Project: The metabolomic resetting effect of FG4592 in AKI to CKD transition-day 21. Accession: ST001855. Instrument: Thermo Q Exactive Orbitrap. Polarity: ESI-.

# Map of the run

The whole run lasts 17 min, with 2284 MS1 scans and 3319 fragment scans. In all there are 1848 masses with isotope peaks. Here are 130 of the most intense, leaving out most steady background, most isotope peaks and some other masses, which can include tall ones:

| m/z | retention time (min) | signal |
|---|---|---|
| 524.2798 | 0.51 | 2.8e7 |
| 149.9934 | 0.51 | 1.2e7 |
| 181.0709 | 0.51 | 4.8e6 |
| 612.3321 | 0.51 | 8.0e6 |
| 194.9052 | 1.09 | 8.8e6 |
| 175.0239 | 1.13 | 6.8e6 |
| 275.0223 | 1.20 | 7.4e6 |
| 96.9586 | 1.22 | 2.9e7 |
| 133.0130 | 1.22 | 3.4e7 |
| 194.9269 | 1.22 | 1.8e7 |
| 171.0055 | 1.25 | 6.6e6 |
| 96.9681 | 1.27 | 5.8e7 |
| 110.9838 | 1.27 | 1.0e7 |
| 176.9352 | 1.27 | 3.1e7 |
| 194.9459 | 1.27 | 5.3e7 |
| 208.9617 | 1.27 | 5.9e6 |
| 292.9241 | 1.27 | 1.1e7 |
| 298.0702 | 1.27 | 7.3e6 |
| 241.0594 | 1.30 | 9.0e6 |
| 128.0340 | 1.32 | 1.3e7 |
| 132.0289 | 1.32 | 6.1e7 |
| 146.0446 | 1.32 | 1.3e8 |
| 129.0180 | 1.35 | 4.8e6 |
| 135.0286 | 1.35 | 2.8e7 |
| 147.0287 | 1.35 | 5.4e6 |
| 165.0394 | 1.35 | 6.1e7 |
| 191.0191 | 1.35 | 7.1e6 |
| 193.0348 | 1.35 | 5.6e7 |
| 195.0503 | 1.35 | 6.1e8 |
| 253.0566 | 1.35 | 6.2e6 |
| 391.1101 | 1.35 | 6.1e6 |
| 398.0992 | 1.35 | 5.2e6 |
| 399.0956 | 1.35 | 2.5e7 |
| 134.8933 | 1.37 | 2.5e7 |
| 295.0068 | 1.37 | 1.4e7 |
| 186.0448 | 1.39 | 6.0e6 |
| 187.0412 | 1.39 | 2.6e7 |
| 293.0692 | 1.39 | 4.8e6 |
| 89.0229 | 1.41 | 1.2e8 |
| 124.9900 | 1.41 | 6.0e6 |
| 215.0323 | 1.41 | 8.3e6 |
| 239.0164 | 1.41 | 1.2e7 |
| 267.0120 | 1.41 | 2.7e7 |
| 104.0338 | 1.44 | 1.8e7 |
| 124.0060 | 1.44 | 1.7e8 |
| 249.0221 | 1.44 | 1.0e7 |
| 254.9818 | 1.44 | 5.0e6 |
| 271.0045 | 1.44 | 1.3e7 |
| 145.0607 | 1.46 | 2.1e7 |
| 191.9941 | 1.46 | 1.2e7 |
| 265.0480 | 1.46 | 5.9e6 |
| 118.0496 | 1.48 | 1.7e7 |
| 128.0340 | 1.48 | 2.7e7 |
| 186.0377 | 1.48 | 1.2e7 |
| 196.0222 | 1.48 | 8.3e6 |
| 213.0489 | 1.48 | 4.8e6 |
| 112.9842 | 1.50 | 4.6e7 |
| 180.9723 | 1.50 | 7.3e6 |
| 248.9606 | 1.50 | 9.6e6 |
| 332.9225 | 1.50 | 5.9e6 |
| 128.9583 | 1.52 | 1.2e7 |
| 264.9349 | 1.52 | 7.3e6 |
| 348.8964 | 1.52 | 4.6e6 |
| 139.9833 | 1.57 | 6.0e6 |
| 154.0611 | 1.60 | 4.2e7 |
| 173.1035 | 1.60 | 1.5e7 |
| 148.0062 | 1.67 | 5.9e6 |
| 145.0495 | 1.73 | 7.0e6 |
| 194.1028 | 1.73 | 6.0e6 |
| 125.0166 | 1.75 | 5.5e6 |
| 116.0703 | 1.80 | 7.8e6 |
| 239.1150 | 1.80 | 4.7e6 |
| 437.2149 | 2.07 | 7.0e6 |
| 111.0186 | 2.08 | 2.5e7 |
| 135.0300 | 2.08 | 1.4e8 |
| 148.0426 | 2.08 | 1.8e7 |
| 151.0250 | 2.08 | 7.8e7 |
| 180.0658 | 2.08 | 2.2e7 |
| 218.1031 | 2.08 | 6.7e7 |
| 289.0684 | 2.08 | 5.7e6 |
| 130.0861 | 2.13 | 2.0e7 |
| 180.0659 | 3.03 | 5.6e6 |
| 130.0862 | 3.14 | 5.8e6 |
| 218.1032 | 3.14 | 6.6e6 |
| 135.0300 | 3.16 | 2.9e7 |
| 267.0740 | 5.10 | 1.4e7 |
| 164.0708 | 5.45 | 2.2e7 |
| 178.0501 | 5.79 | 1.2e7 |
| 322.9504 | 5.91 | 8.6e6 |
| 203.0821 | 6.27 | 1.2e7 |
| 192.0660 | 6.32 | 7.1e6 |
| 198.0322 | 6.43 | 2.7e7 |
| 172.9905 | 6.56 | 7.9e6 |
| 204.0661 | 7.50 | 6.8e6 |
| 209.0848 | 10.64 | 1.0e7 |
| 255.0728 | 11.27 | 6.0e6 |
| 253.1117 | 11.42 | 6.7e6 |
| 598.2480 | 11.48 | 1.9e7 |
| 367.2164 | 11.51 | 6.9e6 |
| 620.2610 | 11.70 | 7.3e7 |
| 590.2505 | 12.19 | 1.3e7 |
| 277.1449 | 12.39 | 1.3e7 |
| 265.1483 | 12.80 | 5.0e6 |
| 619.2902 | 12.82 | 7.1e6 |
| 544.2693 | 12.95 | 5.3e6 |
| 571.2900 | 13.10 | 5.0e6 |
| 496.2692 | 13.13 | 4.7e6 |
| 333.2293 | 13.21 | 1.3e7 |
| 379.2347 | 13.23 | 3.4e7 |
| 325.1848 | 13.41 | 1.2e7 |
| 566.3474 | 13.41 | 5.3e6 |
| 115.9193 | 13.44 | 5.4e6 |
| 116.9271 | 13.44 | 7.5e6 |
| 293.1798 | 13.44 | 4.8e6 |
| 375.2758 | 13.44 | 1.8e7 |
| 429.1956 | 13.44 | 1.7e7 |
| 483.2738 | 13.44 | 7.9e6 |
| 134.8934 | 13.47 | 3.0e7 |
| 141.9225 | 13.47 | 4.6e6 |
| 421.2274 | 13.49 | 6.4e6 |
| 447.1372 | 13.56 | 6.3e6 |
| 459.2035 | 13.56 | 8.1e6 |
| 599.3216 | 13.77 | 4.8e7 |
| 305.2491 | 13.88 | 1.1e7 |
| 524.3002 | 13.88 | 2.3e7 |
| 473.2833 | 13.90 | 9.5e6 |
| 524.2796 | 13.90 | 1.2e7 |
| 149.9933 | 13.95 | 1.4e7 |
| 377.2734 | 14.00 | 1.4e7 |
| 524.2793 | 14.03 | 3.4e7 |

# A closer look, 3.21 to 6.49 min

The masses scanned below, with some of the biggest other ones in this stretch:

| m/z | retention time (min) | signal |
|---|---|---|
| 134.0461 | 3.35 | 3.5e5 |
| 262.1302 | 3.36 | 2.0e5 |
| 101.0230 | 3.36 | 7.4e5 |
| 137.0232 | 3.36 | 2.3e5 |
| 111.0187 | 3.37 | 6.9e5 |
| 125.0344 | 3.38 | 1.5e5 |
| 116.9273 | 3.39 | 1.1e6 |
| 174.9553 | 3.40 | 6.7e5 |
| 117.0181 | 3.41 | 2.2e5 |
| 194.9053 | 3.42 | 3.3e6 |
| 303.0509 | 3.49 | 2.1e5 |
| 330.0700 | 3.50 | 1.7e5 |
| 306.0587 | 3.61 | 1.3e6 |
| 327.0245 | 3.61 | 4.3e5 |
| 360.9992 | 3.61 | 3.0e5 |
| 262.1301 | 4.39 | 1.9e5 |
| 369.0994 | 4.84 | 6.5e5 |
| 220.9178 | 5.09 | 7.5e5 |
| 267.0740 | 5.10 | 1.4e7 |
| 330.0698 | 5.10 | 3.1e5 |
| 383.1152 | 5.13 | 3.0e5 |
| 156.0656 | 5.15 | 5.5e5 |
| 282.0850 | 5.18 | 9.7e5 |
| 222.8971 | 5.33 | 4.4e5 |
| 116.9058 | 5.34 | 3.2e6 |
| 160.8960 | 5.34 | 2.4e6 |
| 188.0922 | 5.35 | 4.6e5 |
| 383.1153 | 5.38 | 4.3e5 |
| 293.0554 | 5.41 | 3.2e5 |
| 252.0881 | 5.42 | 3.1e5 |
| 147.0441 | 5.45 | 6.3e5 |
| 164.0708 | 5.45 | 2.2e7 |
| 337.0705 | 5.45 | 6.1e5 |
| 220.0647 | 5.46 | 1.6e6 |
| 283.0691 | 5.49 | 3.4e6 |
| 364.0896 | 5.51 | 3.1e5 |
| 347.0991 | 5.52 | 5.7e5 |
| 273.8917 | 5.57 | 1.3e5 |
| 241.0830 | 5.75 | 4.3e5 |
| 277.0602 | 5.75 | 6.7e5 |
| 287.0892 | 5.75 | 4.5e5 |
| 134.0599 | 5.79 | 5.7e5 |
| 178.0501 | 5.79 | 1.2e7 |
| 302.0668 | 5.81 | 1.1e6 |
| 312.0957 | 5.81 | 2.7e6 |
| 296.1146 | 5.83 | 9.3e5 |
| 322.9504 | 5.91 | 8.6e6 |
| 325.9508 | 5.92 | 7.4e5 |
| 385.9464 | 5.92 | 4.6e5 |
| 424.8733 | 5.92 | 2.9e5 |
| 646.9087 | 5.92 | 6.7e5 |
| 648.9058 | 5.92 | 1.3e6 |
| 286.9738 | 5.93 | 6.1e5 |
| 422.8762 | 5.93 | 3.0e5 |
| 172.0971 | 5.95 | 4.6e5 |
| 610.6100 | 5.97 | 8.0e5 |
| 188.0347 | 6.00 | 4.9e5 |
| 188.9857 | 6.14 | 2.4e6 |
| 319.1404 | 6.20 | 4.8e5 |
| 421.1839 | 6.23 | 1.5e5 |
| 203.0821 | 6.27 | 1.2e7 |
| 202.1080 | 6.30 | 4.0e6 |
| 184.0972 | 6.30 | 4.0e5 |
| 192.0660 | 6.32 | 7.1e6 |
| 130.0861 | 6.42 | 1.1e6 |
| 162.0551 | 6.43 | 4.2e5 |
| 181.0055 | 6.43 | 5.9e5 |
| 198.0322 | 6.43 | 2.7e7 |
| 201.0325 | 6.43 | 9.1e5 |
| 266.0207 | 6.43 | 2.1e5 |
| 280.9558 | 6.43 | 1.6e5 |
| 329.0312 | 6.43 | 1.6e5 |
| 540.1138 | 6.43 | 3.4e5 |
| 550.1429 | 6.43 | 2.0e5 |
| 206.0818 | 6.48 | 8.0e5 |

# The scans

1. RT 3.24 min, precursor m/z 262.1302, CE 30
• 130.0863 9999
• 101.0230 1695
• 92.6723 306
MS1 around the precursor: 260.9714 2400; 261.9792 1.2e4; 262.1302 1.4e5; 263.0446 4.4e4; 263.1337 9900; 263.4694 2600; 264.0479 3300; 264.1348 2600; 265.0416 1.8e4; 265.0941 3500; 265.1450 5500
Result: C11H20NO6-; most likely C11H21NO6 as [M-H]-. No structure assigned. Confidence 0.99. Likely class: Carboxylic acids and derivatives.
Chance of each structure for C11H21NO6 [M-H]-:
CC(C)CC(NCC(=O)C(O)C(O)CO)C(=O)O (0.12)
CCC(C)C(NCC(=O)C(O)C(O)CO)C(=O)O (0.05)
something else (0.83)
Assigned peaks:
130.0863 C6H12NO2-
101.0230 C4H5O3-

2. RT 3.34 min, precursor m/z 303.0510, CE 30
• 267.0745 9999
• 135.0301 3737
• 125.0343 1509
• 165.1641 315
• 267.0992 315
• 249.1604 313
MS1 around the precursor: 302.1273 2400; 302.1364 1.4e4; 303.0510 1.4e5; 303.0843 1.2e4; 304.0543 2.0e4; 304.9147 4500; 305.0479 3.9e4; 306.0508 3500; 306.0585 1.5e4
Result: The ion is C10H12ClN4O5-. A better scan would help confirm this.

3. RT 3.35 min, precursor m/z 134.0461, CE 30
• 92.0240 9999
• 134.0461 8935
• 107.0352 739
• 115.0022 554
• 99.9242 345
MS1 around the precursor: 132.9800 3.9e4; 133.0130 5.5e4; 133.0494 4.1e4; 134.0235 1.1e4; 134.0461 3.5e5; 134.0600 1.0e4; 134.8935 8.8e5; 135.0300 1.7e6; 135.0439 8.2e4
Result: The ion is C5H4N5-. A better scan would help confirm this. Confidence 0.96.
Assigned peaks:
134.0461 C5H4N5- precursor
107.0352 C4H3N4- loss of HCN
92.0240 C4H2N3- loss of CH2N2

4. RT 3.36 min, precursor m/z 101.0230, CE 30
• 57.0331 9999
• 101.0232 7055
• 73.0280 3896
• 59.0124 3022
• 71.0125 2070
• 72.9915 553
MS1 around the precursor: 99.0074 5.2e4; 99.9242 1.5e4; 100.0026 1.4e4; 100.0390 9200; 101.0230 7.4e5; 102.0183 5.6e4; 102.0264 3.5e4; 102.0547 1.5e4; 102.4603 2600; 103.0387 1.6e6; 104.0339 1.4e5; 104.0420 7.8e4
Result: The ion is C4H5O3-. A better scan would help confirm this. Confidence 0.98.
Assigned peaks:
101.0232 C4H5O3- precursor
73.0280 C3H5O2- loss of CO
72.9915 C2HO3- loss of C2H4
71.0125 C3H3O2- loss of CH2O
59.0124 C2H3O2- loss of C2H2O
57.0331 C3H5O- loss of CO2

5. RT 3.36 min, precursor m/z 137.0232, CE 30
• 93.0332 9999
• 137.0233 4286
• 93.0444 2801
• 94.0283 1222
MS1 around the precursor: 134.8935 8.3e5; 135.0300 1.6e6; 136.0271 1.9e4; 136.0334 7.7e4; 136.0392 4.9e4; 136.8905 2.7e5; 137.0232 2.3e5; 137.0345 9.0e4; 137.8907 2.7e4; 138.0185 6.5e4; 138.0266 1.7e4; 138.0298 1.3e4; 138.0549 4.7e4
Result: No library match. Ranked ion formulas (unconfirmed): C7H5O3-, score 0.84. The first would be C7H6O3 as [M-H]-. Neutral losses: CO2 to 93.0332. The spectrum may be mixed.

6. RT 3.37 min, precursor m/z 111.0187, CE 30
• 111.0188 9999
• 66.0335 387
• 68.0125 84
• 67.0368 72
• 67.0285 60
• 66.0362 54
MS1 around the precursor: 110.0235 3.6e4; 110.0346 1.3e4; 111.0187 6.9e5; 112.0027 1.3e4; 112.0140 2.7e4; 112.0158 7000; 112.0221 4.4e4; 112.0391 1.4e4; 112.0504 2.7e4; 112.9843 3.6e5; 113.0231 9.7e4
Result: C4H3N2O2-; most likely C4H4N2O2 as [M-H]-. No structure assigned.

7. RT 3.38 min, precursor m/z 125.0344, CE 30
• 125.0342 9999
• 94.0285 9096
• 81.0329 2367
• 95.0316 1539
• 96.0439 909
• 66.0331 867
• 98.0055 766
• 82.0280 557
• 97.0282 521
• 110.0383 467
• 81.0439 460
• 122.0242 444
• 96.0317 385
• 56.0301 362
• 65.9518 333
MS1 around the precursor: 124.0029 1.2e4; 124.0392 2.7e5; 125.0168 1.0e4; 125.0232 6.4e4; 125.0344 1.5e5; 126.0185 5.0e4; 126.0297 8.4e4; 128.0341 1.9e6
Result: C5H5N2O2-; most likely C5H6N2O2 as [M-H]-. No structure assigned.

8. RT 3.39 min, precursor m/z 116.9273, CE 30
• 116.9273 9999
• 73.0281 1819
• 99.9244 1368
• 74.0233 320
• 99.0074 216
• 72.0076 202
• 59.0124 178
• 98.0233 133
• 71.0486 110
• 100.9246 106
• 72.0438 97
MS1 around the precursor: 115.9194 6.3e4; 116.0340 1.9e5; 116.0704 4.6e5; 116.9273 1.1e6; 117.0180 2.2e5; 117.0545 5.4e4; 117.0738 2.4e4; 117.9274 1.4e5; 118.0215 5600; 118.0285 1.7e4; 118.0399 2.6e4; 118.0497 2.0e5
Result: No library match. Formula: undetermined.

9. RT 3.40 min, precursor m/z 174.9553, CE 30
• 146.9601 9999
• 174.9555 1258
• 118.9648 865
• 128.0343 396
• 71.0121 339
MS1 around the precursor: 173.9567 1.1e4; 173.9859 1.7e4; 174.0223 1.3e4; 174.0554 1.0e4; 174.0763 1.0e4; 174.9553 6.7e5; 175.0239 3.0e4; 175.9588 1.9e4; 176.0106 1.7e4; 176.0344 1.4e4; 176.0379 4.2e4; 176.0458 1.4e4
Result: Likely inorganic or metal-containing ion. Confidence 0.80.

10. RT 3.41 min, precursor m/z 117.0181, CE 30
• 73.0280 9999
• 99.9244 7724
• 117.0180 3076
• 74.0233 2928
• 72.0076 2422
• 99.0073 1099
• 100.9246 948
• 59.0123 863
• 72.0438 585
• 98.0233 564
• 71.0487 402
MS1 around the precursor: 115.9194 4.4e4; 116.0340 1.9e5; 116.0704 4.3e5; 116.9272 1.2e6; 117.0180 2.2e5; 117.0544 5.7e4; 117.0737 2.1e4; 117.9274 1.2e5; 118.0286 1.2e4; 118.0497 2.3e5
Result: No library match. Formula: undetermined. Neutral losses: CO2 to 73.0280. Fragments with one fitting formula: 73.0280 C3H5O2-, 72.0076 C2H2NO2-, 59.0123 C2H3O2-. The spectrum may be mixed.

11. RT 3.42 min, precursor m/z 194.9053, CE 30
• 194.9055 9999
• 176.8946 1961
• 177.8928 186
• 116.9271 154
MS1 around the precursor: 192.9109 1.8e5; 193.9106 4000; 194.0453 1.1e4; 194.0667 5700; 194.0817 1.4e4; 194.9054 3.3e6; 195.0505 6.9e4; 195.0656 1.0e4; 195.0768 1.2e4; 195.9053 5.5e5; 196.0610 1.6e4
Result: Likely inorganic or metal-containing ion. Confidence 0.80.

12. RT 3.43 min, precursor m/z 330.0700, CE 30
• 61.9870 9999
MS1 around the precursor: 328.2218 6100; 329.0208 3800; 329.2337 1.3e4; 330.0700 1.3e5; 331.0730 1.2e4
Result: Likely inorganic or metal-containing ion. Confidence 0.65.

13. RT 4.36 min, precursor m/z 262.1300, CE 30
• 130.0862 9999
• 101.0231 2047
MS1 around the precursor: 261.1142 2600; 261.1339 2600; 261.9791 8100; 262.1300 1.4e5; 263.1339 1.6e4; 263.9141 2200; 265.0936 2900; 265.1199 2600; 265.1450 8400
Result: C11H20NO6-; most likely C11H21NO6 as [M-H]-. No structure assigned. A better scan would help confirm this. Confidence 0.92.
Chance of each structure for C11H21NO6 [M-H]-:
CC(C)CC(NCC(=O)C(O)C(O)CO)C(=O)O (0.16)
CCC(C)C(NCC(=O)C(O)C(O)CO)C(=O)O (0.05)
something else (0.79)
Assigned peaks:
130.0862 C6H12NO2-
101.0231 C4H5O3-

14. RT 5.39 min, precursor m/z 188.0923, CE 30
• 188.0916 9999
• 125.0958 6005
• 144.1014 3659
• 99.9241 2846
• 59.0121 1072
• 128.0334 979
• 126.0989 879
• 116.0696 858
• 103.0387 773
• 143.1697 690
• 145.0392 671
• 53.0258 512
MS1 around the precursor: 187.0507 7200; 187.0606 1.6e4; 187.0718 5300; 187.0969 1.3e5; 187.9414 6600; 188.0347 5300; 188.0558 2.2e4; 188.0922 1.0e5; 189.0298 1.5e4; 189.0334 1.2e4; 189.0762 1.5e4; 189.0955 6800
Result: The ion is C8H14NO4-.

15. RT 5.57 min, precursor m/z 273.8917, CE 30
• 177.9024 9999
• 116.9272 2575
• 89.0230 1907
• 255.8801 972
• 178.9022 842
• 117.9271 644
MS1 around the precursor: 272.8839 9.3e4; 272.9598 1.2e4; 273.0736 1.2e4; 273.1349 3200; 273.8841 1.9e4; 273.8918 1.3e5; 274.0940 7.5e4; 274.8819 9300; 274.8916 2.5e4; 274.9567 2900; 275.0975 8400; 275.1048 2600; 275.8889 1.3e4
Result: Likely inorganic or metal-containing ion. Confidence 0.80.

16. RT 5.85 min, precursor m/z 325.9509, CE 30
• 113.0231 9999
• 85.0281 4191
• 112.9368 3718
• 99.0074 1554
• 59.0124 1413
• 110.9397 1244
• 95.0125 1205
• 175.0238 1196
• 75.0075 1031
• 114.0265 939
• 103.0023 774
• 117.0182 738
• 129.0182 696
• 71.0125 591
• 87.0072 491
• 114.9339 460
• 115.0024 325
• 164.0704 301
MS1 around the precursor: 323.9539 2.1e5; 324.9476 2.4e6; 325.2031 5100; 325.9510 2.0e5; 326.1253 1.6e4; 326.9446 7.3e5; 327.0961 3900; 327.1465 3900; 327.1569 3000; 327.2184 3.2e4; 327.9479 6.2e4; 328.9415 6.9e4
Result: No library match. Formula: undetermined. Fragments with one fitting formula: 103.0023 C3H3O4-, 75.0075 C2H3O3-, 71.0125 C3H3O2-, 59.0124 C2H3O2-.

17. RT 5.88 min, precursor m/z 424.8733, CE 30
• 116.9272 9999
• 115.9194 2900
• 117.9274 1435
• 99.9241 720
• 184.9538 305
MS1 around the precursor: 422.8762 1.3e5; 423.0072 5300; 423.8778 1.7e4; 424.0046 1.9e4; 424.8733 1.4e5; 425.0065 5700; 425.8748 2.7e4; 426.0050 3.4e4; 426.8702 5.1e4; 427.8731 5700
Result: Likely inorganic or metal-containing ion. Confidence 0.65.

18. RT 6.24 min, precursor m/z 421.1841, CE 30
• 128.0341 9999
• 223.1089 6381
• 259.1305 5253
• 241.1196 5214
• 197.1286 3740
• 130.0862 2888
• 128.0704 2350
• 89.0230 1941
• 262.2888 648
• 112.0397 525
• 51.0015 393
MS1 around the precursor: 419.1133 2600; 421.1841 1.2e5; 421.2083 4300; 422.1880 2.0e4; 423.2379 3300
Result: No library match. Formula: undetermined. Neutral losses: C6H10O5 to 259.1305, C6H12O6 to 241.1196. Fragments with one fitting formula: 89.0230 C3H5O3-.

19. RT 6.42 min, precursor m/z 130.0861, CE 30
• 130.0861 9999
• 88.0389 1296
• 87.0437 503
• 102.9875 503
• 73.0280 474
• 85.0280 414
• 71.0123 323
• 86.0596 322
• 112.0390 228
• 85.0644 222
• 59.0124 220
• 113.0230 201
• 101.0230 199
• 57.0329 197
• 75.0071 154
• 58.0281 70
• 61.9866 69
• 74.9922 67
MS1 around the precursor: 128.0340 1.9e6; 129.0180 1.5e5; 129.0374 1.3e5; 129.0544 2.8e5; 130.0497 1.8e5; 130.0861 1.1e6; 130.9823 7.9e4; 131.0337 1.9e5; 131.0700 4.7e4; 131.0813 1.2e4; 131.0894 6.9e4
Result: C6H12NO2-; most likely C6H13NO2 as [M-H]-. No structure assigned. Confidence 0.86.
Assigned peaks:
130.0861 C6H12NO2- precursor
88.0389 C3H6NO2- loss of C3H6
87.0437 C4H7O2- loss of C2H5N
86.0596 C4H8NO- loss of C2H4O
85.0644 C5H9O- loss of CH3NO
85.0280 C4H5O2- loss of C2H7N
73.0280 C3H5O2- loss of C3H7N
71.0123 C3H3O2- loss of C3H9N
59.0124 C2H3O2- loss of C4H9N
58.0281 C2H4NO- loss of C4H8O
57.0329 C3H5O- loss of C3H7NO

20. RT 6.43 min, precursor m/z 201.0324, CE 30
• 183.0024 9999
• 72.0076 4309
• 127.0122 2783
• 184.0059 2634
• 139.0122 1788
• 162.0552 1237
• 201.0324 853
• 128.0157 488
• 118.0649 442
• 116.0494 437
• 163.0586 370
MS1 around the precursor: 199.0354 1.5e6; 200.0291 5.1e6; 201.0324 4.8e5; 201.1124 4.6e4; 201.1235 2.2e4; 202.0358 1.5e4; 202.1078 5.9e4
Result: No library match. Formula: undetermined. Fragments with one fitting formula: 139.0122 C5H3N2O3-, 72.0076 C2H2NO2-.

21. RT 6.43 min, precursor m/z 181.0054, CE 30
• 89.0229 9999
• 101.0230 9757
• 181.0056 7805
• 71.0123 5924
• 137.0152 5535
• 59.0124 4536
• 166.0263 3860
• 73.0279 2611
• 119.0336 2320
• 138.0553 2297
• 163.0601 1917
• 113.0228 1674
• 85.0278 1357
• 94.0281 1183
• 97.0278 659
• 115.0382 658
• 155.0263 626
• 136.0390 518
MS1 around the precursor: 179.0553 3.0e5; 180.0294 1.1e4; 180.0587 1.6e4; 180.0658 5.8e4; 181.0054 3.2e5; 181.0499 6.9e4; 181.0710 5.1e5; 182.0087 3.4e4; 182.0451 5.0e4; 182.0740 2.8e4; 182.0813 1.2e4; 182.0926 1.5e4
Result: The ion is C9H6ClO2-. The spectrum may be mixed.

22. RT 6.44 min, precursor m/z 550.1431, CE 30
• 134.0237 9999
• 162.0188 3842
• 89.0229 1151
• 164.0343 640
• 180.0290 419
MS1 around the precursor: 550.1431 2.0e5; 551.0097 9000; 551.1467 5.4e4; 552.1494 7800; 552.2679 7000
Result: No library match. Ranked ion formulas (unconfirmed): C21H28NO16-, score 0.34. Fragments with one fitting formula: 89.0229 C3H5O3-.

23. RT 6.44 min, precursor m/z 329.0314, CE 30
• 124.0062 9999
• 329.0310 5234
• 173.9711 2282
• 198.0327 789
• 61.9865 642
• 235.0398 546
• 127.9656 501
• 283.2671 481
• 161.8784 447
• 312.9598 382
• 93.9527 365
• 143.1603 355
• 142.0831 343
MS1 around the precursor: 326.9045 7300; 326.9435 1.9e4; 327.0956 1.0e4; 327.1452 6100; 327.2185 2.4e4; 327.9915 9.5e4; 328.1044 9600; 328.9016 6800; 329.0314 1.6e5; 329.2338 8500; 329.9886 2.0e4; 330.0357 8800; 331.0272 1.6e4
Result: C9H17N2O5S3-; most likely C9H18N2O5S3 as [M-H]-. No structure assigned. A better scan would help confirm this. Confidence 0.78.
Chance of each structure for C9H18N2O5S3 [M-H]-:
CSCSCC(NC(C)=O)C(=O)NCCS(=O)(=O)O (0.35)
something else (0.65)
Assigned peaks:
329.0310 C9H17N2O5S3- precursor
124.0062 C2H6NO3S-

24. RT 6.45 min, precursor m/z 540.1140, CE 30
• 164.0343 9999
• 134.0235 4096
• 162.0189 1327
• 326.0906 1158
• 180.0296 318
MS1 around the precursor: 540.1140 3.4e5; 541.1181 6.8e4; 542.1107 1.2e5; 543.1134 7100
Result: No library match. Ranked ion formulas (unconfirmed): C26H22NO12-, score 0.56. The first would be C26H23NO12 as [M-H]-. Assuming C26H22NO12-: fragment formulas: 164.0343 C8H6NO3-, 134.0235 C7H4NO2-.

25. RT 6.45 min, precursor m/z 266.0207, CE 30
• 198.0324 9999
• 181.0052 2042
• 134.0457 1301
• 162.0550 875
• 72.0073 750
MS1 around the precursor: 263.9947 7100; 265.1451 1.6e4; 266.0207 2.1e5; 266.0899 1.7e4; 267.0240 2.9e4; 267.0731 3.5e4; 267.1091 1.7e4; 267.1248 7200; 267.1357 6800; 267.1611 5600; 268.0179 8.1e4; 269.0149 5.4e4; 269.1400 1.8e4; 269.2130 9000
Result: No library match. Ranked ion formulas (unconfirmed): C12H9ClNO4-, score 0.41. Fragments with one fitting formula: 72.0073 C2H2NO2-.

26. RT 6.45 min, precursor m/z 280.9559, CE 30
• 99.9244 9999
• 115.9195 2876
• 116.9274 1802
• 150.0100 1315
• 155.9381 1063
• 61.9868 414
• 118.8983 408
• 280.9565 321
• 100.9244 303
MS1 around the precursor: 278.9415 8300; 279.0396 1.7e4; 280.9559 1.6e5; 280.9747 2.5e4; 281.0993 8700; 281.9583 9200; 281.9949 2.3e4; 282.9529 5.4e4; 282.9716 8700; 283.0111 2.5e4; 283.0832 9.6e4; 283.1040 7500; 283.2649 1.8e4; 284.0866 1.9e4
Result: Likely inorganic or metal-containing ion. Confidence 0.80.

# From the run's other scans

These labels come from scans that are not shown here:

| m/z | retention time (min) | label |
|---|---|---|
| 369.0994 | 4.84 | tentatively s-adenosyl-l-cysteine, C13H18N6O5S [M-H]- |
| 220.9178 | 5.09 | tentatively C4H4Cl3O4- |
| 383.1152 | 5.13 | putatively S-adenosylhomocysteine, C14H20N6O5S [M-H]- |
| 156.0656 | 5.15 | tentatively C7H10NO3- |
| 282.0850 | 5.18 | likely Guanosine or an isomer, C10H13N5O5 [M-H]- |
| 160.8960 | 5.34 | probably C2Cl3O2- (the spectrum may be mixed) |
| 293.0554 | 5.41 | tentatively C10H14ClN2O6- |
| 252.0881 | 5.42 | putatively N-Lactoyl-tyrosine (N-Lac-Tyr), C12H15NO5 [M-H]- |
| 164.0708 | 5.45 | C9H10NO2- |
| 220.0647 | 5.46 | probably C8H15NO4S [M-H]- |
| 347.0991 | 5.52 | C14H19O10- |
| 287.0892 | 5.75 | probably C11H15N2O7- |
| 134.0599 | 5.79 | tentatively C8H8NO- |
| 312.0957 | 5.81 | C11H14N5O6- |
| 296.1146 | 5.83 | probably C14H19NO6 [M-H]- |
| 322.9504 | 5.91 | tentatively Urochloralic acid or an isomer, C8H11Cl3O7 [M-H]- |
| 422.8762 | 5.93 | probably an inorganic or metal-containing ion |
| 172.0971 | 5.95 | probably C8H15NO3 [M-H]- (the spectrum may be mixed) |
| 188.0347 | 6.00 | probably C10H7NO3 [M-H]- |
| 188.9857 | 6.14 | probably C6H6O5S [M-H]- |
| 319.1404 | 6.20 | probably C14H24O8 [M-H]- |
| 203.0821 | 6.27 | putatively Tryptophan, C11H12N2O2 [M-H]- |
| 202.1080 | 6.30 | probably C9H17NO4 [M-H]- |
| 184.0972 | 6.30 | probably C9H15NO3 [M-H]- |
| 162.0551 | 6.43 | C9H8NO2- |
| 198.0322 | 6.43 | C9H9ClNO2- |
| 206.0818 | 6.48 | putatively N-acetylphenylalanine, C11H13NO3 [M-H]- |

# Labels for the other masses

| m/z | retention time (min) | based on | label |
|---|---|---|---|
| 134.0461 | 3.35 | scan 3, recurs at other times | probably C5H4N5- (perhaps background, or a peak's tail) |
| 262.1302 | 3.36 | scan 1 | probably C11H21NO6 [M-H]- |
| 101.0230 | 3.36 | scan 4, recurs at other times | probably C4H5O3- (perhaps background, or a peak's tail) |
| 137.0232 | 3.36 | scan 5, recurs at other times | not assigned (perhaps background, or a peak's tail) |
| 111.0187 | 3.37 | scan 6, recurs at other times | probably C4H4N2O2 [M-H]- (perhaps background, or a peak's tail) |
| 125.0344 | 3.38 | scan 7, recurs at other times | probably C5H6N2O2 [M-H]- (perhaps background, or a peak's tail) |
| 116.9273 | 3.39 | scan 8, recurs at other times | not assigned (perhaps background, or a peak's tail) |
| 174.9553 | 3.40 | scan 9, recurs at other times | probably an inorganic or metal-containing ion (perhaps background, or a peak's tail) |
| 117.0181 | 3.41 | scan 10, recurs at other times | not assigned (perhaps background, or a peak's tail) |
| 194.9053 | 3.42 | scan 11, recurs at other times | probably an inorganic or metal-containing ion (perhaps background, or a peak's tail) |
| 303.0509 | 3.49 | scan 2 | probably C10H12ClN4O5- |
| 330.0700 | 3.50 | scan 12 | probably an inorganic or metal-containing ion |
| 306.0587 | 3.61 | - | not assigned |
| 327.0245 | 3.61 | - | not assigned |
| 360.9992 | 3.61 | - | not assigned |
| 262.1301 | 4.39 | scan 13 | probably C11H21NO6 [M-H]- |
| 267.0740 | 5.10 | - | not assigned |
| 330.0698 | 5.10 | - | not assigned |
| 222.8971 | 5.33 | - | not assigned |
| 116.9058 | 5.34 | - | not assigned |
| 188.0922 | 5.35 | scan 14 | probably C8H14NO4- |
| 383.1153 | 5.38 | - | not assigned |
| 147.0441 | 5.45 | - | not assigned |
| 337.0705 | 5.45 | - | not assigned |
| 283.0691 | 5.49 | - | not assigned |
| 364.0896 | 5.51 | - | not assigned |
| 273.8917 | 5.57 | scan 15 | probably an inorganic or metal-containing ion |
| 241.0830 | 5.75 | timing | probably [M-H]- of the molecule that gives 287.0892 (C10H14N2O5) |
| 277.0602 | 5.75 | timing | probably [M+Cl]- of the molecule that gives 287.0892 (C10H14N2O5) |
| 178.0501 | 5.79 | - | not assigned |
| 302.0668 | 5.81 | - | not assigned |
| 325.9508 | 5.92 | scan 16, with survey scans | probably an isotope peak of 322.9504 |
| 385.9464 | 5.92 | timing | probably [M+NO3]- of the molecule that gives 322.9504 (tentatively Urochloralic acid or an isomer) |
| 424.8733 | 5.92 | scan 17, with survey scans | probably an isotope peak of 422.8762 |
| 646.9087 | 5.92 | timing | probably [2M-H]- of the molecule that gives 322.9504 (tentatively Urochloralic acid or an isomer) |
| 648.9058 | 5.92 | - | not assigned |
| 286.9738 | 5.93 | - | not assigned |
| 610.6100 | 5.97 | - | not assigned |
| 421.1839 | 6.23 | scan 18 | not assigned |
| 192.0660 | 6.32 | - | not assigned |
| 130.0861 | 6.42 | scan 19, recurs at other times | probably C6H13NO2 [M-H]- (perhaps background, or a peak's tail) |
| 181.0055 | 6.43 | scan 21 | probably C9H6ClO2- (the spectrum may be mixed) |
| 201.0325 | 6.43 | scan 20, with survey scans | probably an isotope peak of 198.0322 |
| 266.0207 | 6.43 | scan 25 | not assigned |
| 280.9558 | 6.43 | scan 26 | probably an inorganic or metal-containing ion |
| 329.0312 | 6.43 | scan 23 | probably C9H18N2O5S3 [M-H]- |
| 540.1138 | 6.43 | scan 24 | not assigned |
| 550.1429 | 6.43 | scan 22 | not assigned |

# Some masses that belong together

- At 5.75 min, 3 masses probably come from one molecule, C10H14N2O5: 287.0892 [M+HCOO]-, 241.0830 [M-H]- and 277.0602 [M+Cl]-.
- At 5.91 min, 3 masses probably come from one molecule, tentatively Urochloralic acid or an isomer (C8H11Cl3O7): 322.9504 [M-H]-, 385.9464 [M+NO3]- and 646.9087 [2M-H]-.